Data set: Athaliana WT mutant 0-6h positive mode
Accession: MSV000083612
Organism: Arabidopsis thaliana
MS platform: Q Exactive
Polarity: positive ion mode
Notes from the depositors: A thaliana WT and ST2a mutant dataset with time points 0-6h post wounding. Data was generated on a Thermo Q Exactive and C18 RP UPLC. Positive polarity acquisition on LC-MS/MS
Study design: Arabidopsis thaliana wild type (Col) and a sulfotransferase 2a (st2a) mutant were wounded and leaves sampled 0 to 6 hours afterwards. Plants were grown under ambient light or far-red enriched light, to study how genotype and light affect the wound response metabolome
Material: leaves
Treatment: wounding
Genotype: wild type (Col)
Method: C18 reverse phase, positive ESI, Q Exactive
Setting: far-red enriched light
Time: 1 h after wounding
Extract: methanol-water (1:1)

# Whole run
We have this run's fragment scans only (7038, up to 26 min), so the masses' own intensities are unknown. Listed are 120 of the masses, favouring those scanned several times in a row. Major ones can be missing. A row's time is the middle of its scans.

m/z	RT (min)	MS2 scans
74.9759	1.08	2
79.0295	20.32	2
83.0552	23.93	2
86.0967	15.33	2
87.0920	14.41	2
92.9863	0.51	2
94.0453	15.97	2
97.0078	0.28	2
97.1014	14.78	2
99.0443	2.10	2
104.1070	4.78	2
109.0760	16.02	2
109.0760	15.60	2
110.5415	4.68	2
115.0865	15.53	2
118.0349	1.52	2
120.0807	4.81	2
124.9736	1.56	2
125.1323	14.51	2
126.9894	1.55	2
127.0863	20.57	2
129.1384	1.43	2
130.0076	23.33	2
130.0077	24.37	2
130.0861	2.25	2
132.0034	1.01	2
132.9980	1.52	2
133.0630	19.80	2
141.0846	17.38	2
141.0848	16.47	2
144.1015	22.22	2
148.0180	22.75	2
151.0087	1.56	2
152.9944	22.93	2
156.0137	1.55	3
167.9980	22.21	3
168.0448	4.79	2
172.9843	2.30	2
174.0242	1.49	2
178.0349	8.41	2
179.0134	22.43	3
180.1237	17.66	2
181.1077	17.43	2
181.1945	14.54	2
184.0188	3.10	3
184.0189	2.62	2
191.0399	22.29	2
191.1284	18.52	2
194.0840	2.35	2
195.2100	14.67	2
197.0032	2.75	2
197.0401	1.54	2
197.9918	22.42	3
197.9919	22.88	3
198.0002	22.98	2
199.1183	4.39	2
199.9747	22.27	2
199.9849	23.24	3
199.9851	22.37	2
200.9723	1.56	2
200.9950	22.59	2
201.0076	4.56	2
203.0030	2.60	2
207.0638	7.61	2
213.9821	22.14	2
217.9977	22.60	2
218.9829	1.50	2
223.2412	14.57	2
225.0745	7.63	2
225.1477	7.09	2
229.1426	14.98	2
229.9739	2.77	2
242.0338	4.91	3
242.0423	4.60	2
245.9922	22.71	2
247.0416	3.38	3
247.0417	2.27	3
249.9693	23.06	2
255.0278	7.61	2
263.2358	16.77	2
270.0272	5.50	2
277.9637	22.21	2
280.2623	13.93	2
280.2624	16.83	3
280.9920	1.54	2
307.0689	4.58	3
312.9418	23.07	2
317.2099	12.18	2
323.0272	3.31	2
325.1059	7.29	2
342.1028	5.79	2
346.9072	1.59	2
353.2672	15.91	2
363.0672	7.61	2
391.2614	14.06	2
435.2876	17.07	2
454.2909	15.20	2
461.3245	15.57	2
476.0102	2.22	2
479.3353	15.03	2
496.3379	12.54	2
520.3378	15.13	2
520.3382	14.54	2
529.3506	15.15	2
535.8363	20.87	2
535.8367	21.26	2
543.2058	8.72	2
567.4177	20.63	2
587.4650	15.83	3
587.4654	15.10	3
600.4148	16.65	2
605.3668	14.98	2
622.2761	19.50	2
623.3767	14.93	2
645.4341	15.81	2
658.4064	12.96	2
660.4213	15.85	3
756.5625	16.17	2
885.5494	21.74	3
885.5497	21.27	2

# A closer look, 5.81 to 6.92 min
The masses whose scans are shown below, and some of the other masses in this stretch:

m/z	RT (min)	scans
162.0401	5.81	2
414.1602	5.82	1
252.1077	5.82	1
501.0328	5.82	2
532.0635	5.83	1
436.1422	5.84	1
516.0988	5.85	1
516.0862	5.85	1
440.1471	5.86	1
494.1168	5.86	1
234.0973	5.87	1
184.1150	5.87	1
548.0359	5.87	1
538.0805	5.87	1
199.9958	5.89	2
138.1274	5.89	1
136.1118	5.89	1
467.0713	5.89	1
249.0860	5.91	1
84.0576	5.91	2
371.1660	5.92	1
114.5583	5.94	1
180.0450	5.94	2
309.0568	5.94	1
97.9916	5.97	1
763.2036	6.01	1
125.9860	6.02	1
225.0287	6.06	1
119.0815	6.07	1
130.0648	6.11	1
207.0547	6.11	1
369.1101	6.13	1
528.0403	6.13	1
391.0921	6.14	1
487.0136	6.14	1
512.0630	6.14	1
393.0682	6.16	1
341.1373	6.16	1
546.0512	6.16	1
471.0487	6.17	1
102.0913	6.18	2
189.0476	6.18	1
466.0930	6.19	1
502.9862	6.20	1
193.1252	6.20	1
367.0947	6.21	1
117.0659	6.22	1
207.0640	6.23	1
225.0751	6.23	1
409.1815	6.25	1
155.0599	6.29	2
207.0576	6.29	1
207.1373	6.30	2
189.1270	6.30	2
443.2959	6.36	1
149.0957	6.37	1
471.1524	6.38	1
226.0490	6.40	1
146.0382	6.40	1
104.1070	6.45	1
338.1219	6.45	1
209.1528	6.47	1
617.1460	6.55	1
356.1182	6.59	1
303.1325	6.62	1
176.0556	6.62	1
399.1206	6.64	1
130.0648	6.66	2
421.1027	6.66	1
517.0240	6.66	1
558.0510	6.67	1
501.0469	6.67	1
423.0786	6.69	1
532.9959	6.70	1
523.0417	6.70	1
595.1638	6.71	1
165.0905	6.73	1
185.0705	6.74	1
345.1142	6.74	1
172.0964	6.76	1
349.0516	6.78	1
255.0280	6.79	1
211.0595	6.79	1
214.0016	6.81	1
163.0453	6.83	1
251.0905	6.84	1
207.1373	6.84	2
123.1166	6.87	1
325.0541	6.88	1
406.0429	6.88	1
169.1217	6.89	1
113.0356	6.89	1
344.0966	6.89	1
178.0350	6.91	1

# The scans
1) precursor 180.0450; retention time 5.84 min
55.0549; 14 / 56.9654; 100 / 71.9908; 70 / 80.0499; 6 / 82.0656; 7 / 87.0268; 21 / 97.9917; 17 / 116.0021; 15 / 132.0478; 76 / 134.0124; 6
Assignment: Likely calcium adduct ion: CaC6H10N3O+. A better scan would help confirm this. Confidence 0.71.

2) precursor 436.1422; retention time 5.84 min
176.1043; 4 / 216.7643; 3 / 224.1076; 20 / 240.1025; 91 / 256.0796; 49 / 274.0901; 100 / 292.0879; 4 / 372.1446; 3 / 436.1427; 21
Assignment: Ion C16H31NNaO7S2+, likely [M+Na]+ of C16H31NO7S2; structure open. Another ion of the same compound would help confirm this. Confidence 0.70.
Assigned peaks:
436.1427: precursor
240.1025: C10H19NNaO2S+

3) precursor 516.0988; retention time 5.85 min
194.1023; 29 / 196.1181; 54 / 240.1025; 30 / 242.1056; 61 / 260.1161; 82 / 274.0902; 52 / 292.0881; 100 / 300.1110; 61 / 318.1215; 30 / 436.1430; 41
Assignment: Ion formula C16H31NNaO10S3+; adduct and structure open. Confidence 0.95. Likely class: Organooxygen compounds. Another ion of the same compound would help confirm this.
Assigned peaks:
436.1430: C16H31NNaO7S2+
318.1215: C10H24NO8S+
300.1110: C10H22NO7S+
242.1056: C8H20NO5S+
196.1181: C7H18NO5+
194.1023: C7H16NO5+

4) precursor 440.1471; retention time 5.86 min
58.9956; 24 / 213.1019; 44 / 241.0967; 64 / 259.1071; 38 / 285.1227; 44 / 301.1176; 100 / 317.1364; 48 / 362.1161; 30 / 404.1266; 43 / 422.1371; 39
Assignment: Ion C19H26N3O7S+, likely [M+H]+ of C19H25N3O7S; structure open. Confidence 0.81.
Assigned peaks:
422.1371: C19H24N3O6S+
404.1266: C19H22N3O5S+
362.1161: C17H20N3O4S+
317.1364: C13H21N2O7+
301.1176: C13H19NO7+•
285.1227: C16H17N2O3+
241.0967: C14H13N2O2+
213.1019: C13H13N2O+
58.9956: C2H3S+

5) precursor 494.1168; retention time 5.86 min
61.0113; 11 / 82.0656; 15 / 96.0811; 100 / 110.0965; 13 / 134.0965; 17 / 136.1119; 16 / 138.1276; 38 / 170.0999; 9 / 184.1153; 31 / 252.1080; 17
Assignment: Tentatively (Methylsulfinyl)octyl glucosinolate, C[S+]([O-])CCCCCCCCC(=NOS(=O)(=O)O)SC1OC(CO)C(O)C(O)C1O (C16H31NO10S3, [M+H]+). Confidence 0.54. Likely class: Organooxygen compounds.
Assigned peaks:
252.1080: C9H18NO7+
184.1153: C10H18NS+
170.0999: C9H16NS+
138.1276: C9H16N+
136.1119: C9H14N+
134.0965: C9H12N+
110.0965: C7H12N+
96.0811: C6H10N+
82.0656: C5H8N+
61.0113: C2H5S+
Ranked candidates for C16H31NO10S3 [M+H]+:
(Methylsulfinyl)octyl glucosinolate, C[S+]([O-])CCCCCCCCC(=NOS(=O)(=O)O)SC1OC(CO)C(O)C(O)C1O, p=0.54
none of these, p=0.46

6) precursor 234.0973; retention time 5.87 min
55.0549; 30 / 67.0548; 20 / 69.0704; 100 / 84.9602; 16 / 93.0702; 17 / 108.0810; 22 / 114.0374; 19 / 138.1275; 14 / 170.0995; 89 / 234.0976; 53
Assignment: [M+H]+ of C10H19NOS2; probably 1-isothiocyanato-8-methanesulfinyloctane, C[S+]([O-])CCCCCCCCN=C=S or a near isomer. Confidence 0.85.
Assigned peaks:
234.0976: precursor
170.0995: C9H16NS+
138.1275: C9H16N+
114.0374: C5H8NS+
108.0810: C7H10N+
93.0702: C7H9+
69.0704: C5H9+
67.0548: C5H7+
55.0549: C4H7+
Ranked candidates for C10H19NOS2 [M+H]+:
1-isothiocyanato-8-methanesulfinyloctane, C[S+]([O-])CCCCCCCCN=C=S, p=0.39
none of these, p=0.61

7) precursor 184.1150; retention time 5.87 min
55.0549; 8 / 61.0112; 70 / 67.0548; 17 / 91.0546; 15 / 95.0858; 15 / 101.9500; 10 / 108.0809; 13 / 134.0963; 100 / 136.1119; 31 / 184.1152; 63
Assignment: Ion formula C10H18NS+; adduct and structure open. Confidence 0.94.
Assigned peaks:
184.1152: precursor
136.1119: C9H14N+
134.0963: C9H12N+
108.0809: C7H10N+
95.0858: C7H11+
91.0546: C7H7+
67.0548: C5H7+
61.0112: C2H5S+
55.0549: C4H7+

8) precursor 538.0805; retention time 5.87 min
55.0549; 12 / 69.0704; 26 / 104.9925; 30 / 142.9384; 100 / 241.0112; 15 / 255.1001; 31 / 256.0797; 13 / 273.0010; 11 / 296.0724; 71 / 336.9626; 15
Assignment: Appears at about the same time as scan 5, and together they fit one molecule, C16H31NO10S3, as [M+H]+ there and [M+2Na-H]+ here. Going by this scan only: Fragments with one fitting formula: 69.0704 C5H9+, 55.0549 C4H7+.

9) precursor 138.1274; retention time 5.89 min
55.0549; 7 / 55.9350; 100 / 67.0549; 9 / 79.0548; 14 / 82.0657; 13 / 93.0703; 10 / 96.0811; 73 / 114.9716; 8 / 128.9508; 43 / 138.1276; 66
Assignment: Ion formula C9H16N+; adduct and structure open. Possibly formed in the source.

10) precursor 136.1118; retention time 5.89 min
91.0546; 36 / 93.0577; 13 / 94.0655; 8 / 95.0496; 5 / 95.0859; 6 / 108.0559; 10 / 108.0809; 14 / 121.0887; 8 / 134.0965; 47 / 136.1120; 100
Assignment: Ion formula C9H14N+; adduct and structure open. Confidence 1.00.
Assigned peaks:
136.1120: precursor
121.0887: C8H11N+•
108.0809: C7H10N+
95.0859: C7H11+
94.0655: C6H8N+
93.0577: C6H7N+•
91.0546: C7H7+

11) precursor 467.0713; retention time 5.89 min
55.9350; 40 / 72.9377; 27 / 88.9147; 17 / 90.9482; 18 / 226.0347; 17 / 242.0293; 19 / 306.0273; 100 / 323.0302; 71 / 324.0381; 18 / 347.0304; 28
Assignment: Likely iron adduct ion: FeC16H24N2O9Na+. Confidence 0.67.

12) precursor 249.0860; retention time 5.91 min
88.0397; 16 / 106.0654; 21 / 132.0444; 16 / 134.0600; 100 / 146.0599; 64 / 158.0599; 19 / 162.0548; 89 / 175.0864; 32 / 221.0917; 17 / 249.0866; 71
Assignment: Ion C12H13N2O4+, likely [M+H]+ of C12H12N2O4; structure open. Confidence 0.83.
Assigned peaks:
249.0866: precursor
221.0917: C11H13N2O3+
175.0864: C10H11N2O+
162.0548: C9H8NO2+
158.0599: C10H8NO+
146.0599: C9H8NO+
134.0600: C8H8NO+
132.0444: C8H6NO+
106.0654: C7H8N+
88.0397: C3H6NO2+

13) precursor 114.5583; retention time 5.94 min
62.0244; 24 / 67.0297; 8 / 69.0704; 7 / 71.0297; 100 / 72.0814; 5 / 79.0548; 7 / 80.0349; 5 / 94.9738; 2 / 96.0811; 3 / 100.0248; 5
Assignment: No annotation.

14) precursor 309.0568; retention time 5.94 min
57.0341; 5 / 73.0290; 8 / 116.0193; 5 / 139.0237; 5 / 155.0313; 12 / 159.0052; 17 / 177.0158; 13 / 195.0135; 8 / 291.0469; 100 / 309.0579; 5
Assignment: [M+Na]+ of C12H14O8; a weak lead is 2,3-dihydroxybenzoic acid, O=C(O)c1cccc(OC2OCC(O)C(O)C2O)c1O or something close to it. Confidence 0.58.
Assigned peaks:
309.0579: precursor
291.0469: C12H12NaO7+
195.0135: C5H7O8+
177.0158: C7H6NaO4+
159.0052: C7H4NaO3+
155.0313: C5H8NaO4+
139.0237: C3H7O6+
73.0290: C3H5O2+
57.0341: C3H5O+
Ranked candidates for C12H14O8 [M+Na]+:
2,3-dihydroxybenzoic acid, O=C(O)c1cccc(OC2OCC(O)C(O)C2O)c1O, p=0.08
O=C(O)c1c(O)cccc1OC1OCC(O)C(O)C1O (in silico), p=0.05
O=C(O)c1ccc(OC2OCC(O)C(O)C2O)cc1O (in silico), p=0.04
none of these, p=0.83

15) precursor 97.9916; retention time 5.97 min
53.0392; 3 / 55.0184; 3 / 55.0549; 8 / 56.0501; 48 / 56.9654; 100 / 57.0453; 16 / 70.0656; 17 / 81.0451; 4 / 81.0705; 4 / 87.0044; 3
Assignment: No confident match or formula.

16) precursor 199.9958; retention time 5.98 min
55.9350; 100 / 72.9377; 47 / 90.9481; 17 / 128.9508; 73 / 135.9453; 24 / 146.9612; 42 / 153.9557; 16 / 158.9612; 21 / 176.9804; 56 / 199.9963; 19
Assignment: Best ion formula, uncertain: C6H11KNS2+. Another ion of the same compound would help confirm this. Much of the strong signal is not assigned to this ion.

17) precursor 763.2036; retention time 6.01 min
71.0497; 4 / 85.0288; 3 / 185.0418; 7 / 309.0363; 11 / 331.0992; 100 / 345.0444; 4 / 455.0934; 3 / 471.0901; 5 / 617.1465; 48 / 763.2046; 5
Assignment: Ion formula C33H40NaO19+; adduct and structure open.

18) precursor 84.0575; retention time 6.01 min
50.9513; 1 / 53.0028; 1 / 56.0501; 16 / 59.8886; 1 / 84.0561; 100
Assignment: Best ion formula, uncertain: C3H6N3+.

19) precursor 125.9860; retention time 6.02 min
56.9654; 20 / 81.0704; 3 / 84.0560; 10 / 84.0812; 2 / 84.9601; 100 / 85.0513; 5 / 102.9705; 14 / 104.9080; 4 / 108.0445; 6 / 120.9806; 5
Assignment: Likely calcium adduct ion: CaC3H4NO2+. Confidence 0.65.

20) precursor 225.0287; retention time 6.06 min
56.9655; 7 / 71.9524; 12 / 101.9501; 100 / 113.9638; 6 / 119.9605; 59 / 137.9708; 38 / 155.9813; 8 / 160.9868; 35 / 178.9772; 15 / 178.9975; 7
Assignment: Likely inorganic or metal-containing ion. Confidence 0.80.

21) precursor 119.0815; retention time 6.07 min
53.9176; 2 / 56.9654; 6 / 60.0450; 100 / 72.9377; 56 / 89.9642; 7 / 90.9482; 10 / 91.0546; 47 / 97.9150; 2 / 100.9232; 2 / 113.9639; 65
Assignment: Best ion formula, uncertain: C4H11N2O2+. Much of the strong signal is not assigned to this ion.

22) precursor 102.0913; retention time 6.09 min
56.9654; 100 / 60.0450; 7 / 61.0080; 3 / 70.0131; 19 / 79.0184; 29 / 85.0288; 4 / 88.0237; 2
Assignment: Best ion formula, uncertain: C5H12NO+. This spectrum alone may not be enough to confirm it. Much of the strong signal is not assigned to this ion.

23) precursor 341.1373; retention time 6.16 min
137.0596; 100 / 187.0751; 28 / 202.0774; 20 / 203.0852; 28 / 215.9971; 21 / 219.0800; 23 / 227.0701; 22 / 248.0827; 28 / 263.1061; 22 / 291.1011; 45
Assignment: Ion formula C20H21O5+; adduct and structure open. Confidence 1.00.
Assigned peaks:
291.1011: C19H15O3+
263.1061: C18H15O2+
248.0827: C17H12O2+•
227.0701: C14H11O3+
219.0800: C16H11O+
203.0852: C16H11+
202.0774: C16H10+•
187.0751: C12H11O2+
137.0596: C8H9O2+

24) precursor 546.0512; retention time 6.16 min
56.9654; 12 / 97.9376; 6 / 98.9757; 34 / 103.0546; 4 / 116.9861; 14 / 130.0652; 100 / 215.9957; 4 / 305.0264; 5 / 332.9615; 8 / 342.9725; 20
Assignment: Fragments with one fitting formula: 130.0652 C9H8N+. Tentative formulas, best first: C15H22N3O15P2+ 0.33.

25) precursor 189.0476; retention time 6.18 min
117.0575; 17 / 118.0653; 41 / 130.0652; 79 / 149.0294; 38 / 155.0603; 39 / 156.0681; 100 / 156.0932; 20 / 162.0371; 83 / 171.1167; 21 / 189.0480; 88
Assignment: Ion C10H9N2S+, likely [M+H]+ of C10H8N2S; structure open. Confidence 0.91.
Assigned peaks:
189.0480: precursor
162.0371: C9H8NS+
156.0681: C10H8N2+•
155.0603: C10H7N2+
149.0294: C8H7NS+•
130.0652: C9H8N+
118.0653: C8H8N+
117.0575: C8H7N+•

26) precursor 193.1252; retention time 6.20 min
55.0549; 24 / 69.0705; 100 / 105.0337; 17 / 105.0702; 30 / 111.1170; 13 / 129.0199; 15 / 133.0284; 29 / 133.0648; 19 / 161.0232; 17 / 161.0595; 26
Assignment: Best ion formula, uncertain: C9H21O2S+. This spectrum alone may not be enough to confirm it.

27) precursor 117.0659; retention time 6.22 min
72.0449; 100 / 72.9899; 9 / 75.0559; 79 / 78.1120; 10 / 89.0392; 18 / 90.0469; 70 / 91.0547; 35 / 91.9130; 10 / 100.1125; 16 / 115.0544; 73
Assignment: Losses from the precursor: C2H2O to 75.0559, CH3NO to 72.0449. Fragments with one fitting formula: 75.0559 C2H7N2O+, 72.0449 C3H6NO+.

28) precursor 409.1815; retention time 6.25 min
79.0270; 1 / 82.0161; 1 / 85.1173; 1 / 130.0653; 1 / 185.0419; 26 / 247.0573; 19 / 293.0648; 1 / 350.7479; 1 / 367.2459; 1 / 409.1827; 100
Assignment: Best ion formula, uncertain: C19H30NaO8+. A better scan would help confirm this. Confidence 0.72.
Assigned peaks:
409.1827: precursor
247.0573: C11H12NaO5+
185.0419: C6H10NaO5+

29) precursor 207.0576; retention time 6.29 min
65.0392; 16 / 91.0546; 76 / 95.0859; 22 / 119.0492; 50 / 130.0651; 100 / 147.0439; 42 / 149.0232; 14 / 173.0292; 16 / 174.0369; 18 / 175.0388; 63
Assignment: Ion C10H11N2OS+, likely [M+H]+ of C10H10N2OS; structure open. Confidence 0.94.
Assigned peaks:
173.0292: C10H7NS+•
130.0651: C9H8N+
119.0492: C8H7O+
91.0546: C7H7+
65.0392: C5H5+
Ranked candidates for C10H10N2OS [M+H]+:
N-hydroxy-2-(1H-indol-3-yl)ethanethioamide, ON=C(S)Cc1c[nH]c2ccccc12, p=0.34
none of these, p=0.66

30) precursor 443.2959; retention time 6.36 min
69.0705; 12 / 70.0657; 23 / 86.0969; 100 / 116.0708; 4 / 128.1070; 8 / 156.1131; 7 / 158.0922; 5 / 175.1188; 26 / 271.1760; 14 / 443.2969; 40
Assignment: Ion C20H39N6O5+, likely [M+H]+ of C20H38N6O5; structure open. Confidence 0.99.
Assigned peaks:
443.2969: precursor
271.1760: C12H23N4O3+
175.1188: C6H15N4O2+
158.0922: C6H12N3O2+
156.1131: C7H14N3O+
128.1070: C7H14NO+
116.0708: C5H10NO2+
86.0969: C5H12N+
70.0657: C4H8N+
69.0705: C5H9+

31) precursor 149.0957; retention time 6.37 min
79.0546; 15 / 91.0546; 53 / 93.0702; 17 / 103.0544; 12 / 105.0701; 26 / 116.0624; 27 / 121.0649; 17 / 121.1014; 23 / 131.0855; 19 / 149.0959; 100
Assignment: Ion formula C10H13O+; adduct and structure open. Confidence 1.00.
Assigned peaks:
149.0959: precursor
131.0855: C10H11+
121.1014: C9H13+
121.0649: C8H9O+
116.0624: C9H8+•
105.0701: C8H9+
103.0544: C8H7+
93.0702: C7H9+
91.0546: C7H7+
79.0546: C6H7+

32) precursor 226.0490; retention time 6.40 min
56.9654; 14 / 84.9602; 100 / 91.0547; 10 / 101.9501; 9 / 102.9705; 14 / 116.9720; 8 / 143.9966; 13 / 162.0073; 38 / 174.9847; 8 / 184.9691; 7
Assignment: Likely inorganic or metal-containing ion. Confidence 0.80.

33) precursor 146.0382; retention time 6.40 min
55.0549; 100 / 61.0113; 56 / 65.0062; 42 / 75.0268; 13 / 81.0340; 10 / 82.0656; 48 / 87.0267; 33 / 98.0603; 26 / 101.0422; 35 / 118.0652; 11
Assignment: Fragments with one fitting formula: 98.0603 C5H8NO+, 82.0656 C5H8N+, 81.0340 C5H5O+, 55.0549 C4H7+.

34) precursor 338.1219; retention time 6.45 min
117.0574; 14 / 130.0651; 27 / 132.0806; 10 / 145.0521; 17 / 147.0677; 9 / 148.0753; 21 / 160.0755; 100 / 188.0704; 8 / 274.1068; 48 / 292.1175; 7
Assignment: Ion C16H20NO7+, likely [M+H]+ of C16H19NO7; structure open. Confidence 0.96.
Assigned peaks:
292.1175: C15H18NO5+
274.1068: C15H16NO4+
188.0704: C11H10NO2+
160.0755: C10H10NO+
148.0753: C9H10NO+
145.0521: C9H7NO+•
132.0806: C9H10N+
130.0651: C9H8N+
117.0574: C8H7N+•
Ranked candidates for C16H19NO7 [M+H]+:
COc1cccc2[nH]cc(CC3(O)C(=O)OC(C(O)CO)C3O)c12, p=0.39
COc1cccc2c1c(CC(=O)O)cn2C1OC(CO)C(O)C1O (in silico), p=0.03
none of these, p=0.58

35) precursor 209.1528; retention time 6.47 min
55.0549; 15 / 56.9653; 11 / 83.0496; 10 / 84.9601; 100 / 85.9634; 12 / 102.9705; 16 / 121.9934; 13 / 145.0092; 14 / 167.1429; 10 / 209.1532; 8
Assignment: Best ion formula, uncertain: C13H21O2+. Much of the strong signal is not assigned to this ion.

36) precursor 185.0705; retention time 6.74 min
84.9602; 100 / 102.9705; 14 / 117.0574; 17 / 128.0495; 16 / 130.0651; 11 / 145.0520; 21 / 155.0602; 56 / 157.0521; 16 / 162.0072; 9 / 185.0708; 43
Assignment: Losses from the precursor: CH2O to 155.0602. Fragments with one fitting formula: 130.0651 C9H8N+, 128.0495 C9H6N+.

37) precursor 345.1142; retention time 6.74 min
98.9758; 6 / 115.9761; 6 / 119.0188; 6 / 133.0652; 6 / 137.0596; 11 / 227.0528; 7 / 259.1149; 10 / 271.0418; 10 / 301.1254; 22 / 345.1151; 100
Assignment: Losses from the precursor: CO2 to 301.1254, C3H2O3 to 259.1149.

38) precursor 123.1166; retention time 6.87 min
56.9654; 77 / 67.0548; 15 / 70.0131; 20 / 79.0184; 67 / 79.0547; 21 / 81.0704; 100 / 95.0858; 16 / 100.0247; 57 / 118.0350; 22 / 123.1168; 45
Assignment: Ion formula C9H15+; adduct and structure open. Much of the strong signal is not assigned to this ion.

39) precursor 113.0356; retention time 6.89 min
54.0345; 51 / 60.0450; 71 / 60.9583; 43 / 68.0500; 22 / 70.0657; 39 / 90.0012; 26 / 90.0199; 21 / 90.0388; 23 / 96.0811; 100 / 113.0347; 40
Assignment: Ion C4H5N2O2+, likely [M+H]+ of C4H4N2O2; structure open. Much of the strong signal is not assigned to this ion.

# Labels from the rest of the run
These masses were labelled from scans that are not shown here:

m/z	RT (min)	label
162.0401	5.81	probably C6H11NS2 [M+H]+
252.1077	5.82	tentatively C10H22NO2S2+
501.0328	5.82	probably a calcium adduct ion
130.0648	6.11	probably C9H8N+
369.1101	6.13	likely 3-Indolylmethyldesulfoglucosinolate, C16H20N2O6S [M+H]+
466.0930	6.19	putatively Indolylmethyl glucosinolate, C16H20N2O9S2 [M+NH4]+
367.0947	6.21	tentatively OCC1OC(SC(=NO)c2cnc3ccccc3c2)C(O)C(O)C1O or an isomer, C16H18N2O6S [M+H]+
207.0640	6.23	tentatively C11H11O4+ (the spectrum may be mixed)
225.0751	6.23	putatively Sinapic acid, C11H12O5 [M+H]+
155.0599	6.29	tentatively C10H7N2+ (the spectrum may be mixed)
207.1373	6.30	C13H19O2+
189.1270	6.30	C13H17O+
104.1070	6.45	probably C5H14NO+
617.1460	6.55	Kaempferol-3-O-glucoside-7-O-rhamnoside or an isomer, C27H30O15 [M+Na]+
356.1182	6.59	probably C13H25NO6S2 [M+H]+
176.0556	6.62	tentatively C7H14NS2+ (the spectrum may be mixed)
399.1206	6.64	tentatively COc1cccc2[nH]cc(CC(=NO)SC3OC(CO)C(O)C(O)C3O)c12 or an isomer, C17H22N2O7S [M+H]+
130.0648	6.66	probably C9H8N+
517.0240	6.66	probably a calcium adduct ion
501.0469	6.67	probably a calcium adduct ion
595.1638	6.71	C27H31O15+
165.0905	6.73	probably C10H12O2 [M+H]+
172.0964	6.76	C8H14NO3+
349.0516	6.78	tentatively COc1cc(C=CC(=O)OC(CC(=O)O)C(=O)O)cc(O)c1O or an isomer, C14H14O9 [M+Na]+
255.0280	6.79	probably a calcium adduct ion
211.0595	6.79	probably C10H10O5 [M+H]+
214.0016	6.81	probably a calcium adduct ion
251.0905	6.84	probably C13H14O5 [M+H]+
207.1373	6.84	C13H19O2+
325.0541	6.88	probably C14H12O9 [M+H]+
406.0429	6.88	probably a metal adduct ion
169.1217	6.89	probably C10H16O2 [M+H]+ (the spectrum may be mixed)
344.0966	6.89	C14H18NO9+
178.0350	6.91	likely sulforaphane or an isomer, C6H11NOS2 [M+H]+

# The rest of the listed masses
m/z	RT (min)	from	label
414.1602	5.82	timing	probably [M+H]+ of the molecule that gives 436.1422 (C16H31NO7S2)
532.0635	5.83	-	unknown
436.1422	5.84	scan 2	probably C16H31NO7S2 [M+Na]+
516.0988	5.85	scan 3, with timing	probably [M+Na]+ of the molecule that gives 494.1168 (tentatively (Methylsulfinyl)octyl glucosinolate)
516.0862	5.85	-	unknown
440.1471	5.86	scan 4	probably C19H25N3O7S [M+H]+
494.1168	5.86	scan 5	tentatively (Methylsulfinyl)octyl glucosinolate, C16H31NO10S3 [M+H]+
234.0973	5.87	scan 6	likely 1-isothiocyanato-8-methanesulfinyloctane or an isomer, C10H19NOS2 [M+H]+
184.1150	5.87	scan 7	C10H18NS+
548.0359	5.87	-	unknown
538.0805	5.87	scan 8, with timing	probably [M+2Na-H]+ of the molecule that gives 494.1168 (tentatively (Methylsulfinyl)octyl glucosinolate)
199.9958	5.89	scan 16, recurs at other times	tentatively C6H11KNS2+ (the spectrum may be mixed) (perhaps background, or a peak's tail)
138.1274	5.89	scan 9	probably C9H16N+
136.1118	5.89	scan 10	C9H14N+
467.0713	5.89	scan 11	probably an iron adduct ion
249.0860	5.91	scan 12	probably C12H12N2O4 [M+H]+
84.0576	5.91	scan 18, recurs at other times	tentatively C3H6N3+ (perhaps background, or a peak's tail)
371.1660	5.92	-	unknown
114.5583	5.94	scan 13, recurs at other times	unknown (perhaps background, or a peak's tail)
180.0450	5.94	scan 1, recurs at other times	probably a calcium adduct ion (perhaps background, or a peak's tail)
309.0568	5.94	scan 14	tentatively 2,3-dihydroxybenzoic acid or an isomer, C12H14O8 [M+Na]+
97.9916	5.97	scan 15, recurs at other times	unknown (perhaps background, or a peak's tail)
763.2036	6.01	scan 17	probably C33H40NaO19+
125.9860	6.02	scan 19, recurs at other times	probably a calcium adduct ion (perhaps background, or a peak's tail)
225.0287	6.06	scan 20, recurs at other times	probably an inorganic or metal-containing ion (perhaps background, or a peak's tail)
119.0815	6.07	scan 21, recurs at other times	tentatively C4H11N2O2+ (the spectrum may be mixed) (perhaps background, or a peak's tail)
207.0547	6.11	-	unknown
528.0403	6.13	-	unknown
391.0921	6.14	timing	probably [M+Na]+ of the molecule that gives 369.1101 (likely 3-Indolylmethyldesulfoglucosinolate)
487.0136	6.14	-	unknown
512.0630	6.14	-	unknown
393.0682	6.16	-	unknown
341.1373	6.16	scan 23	C20H21O5+
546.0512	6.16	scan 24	unknown
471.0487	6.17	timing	probably [M+Na]+ of the molecule that gives 466.0930 (putatively Indolylmethyl glucosinolate)
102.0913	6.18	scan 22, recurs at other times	tentatively C5H12NO+ (the spectrum may be mixed) (perhaps background, or a peak's tail)
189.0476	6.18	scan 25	probably C10H8N2S [M+H]+
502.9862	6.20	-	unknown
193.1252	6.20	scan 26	tentatively C9H21O2S+
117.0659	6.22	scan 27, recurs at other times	unknown (perhaps background, or a peak's tail)
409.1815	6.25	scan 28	tentatively C19H30NaO8+
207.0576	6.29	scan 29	probably C10H10N2OS [M+H]+
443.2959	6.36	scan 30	probably C20H38N6O5 [M+H]+
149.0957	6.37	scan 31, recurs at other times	C10H13O+ (perhaps background, or a peak's tail)
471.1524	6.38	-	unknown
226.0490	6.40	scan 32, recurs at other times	probably an inorganic or metal-containing ion (perhaps background, or a peak's tail)
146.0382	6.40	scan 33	unknown
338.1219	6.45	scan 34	probably C16H19NO7 [M+H]+
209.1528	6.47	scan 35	tentatively C13H21O2+ (the spectrum may be mixed)
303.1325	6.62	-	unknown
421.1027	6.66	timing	probably [M+Na]+ of the molecule that gives 399.1206 (C17H22N2O7S)
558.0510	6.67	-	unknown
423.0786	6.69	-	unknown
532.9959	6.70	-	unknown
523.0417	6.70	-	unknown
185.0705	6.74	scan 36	unknown
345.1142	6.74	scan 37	unknown
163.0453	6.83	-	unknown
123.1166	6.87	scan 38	probably C9H15+ (the spectrum may be mixed)
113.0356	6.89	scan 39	probably C4H4N2O2 [M+H]+ (the spectrum may be mixed)

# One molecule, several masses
- At 5.84 min, 2 masses probably come from one molecule, C16H31NO7S2: 436.1422 [M+Na]+ and 414.1602 [M+H]+.
- At 5.86 min, 3 masses probably come from one molecule, tentatively (Methylsulfinyl)octyl glucosinolate (C16H31NO10S3): 494.1168 [M+H]+, 516.0988 [M+Na]+ and 538.0805 [M+2Na-H]+.
- At 6.13 min, 2 masses probably come from one molecule, likely 3-Indolylmethyldesulfoglucosinolate (C16H20N2O6S): 369.1101 [M+H]+ and 391.0921 [M+Na]+.
- At 6.19 min, 2 masses probably come from one molecule, putatively Indolylmethyl glucosinolate (C16H20N2O9S2): 466.0930 [M+NH4]+ and 471.0487 [M+Na]+.
- At 6.64 min, 2 masses probably come from one molecule, tentatively COc1cccc2[nH]cc(CC(=NO)SC3OC(CO)C(O)C(O)C3O)c12 or an isomer (C17H22N2O7S): 399.1206 [M+H]+ and 421.1027 [M+Na]+.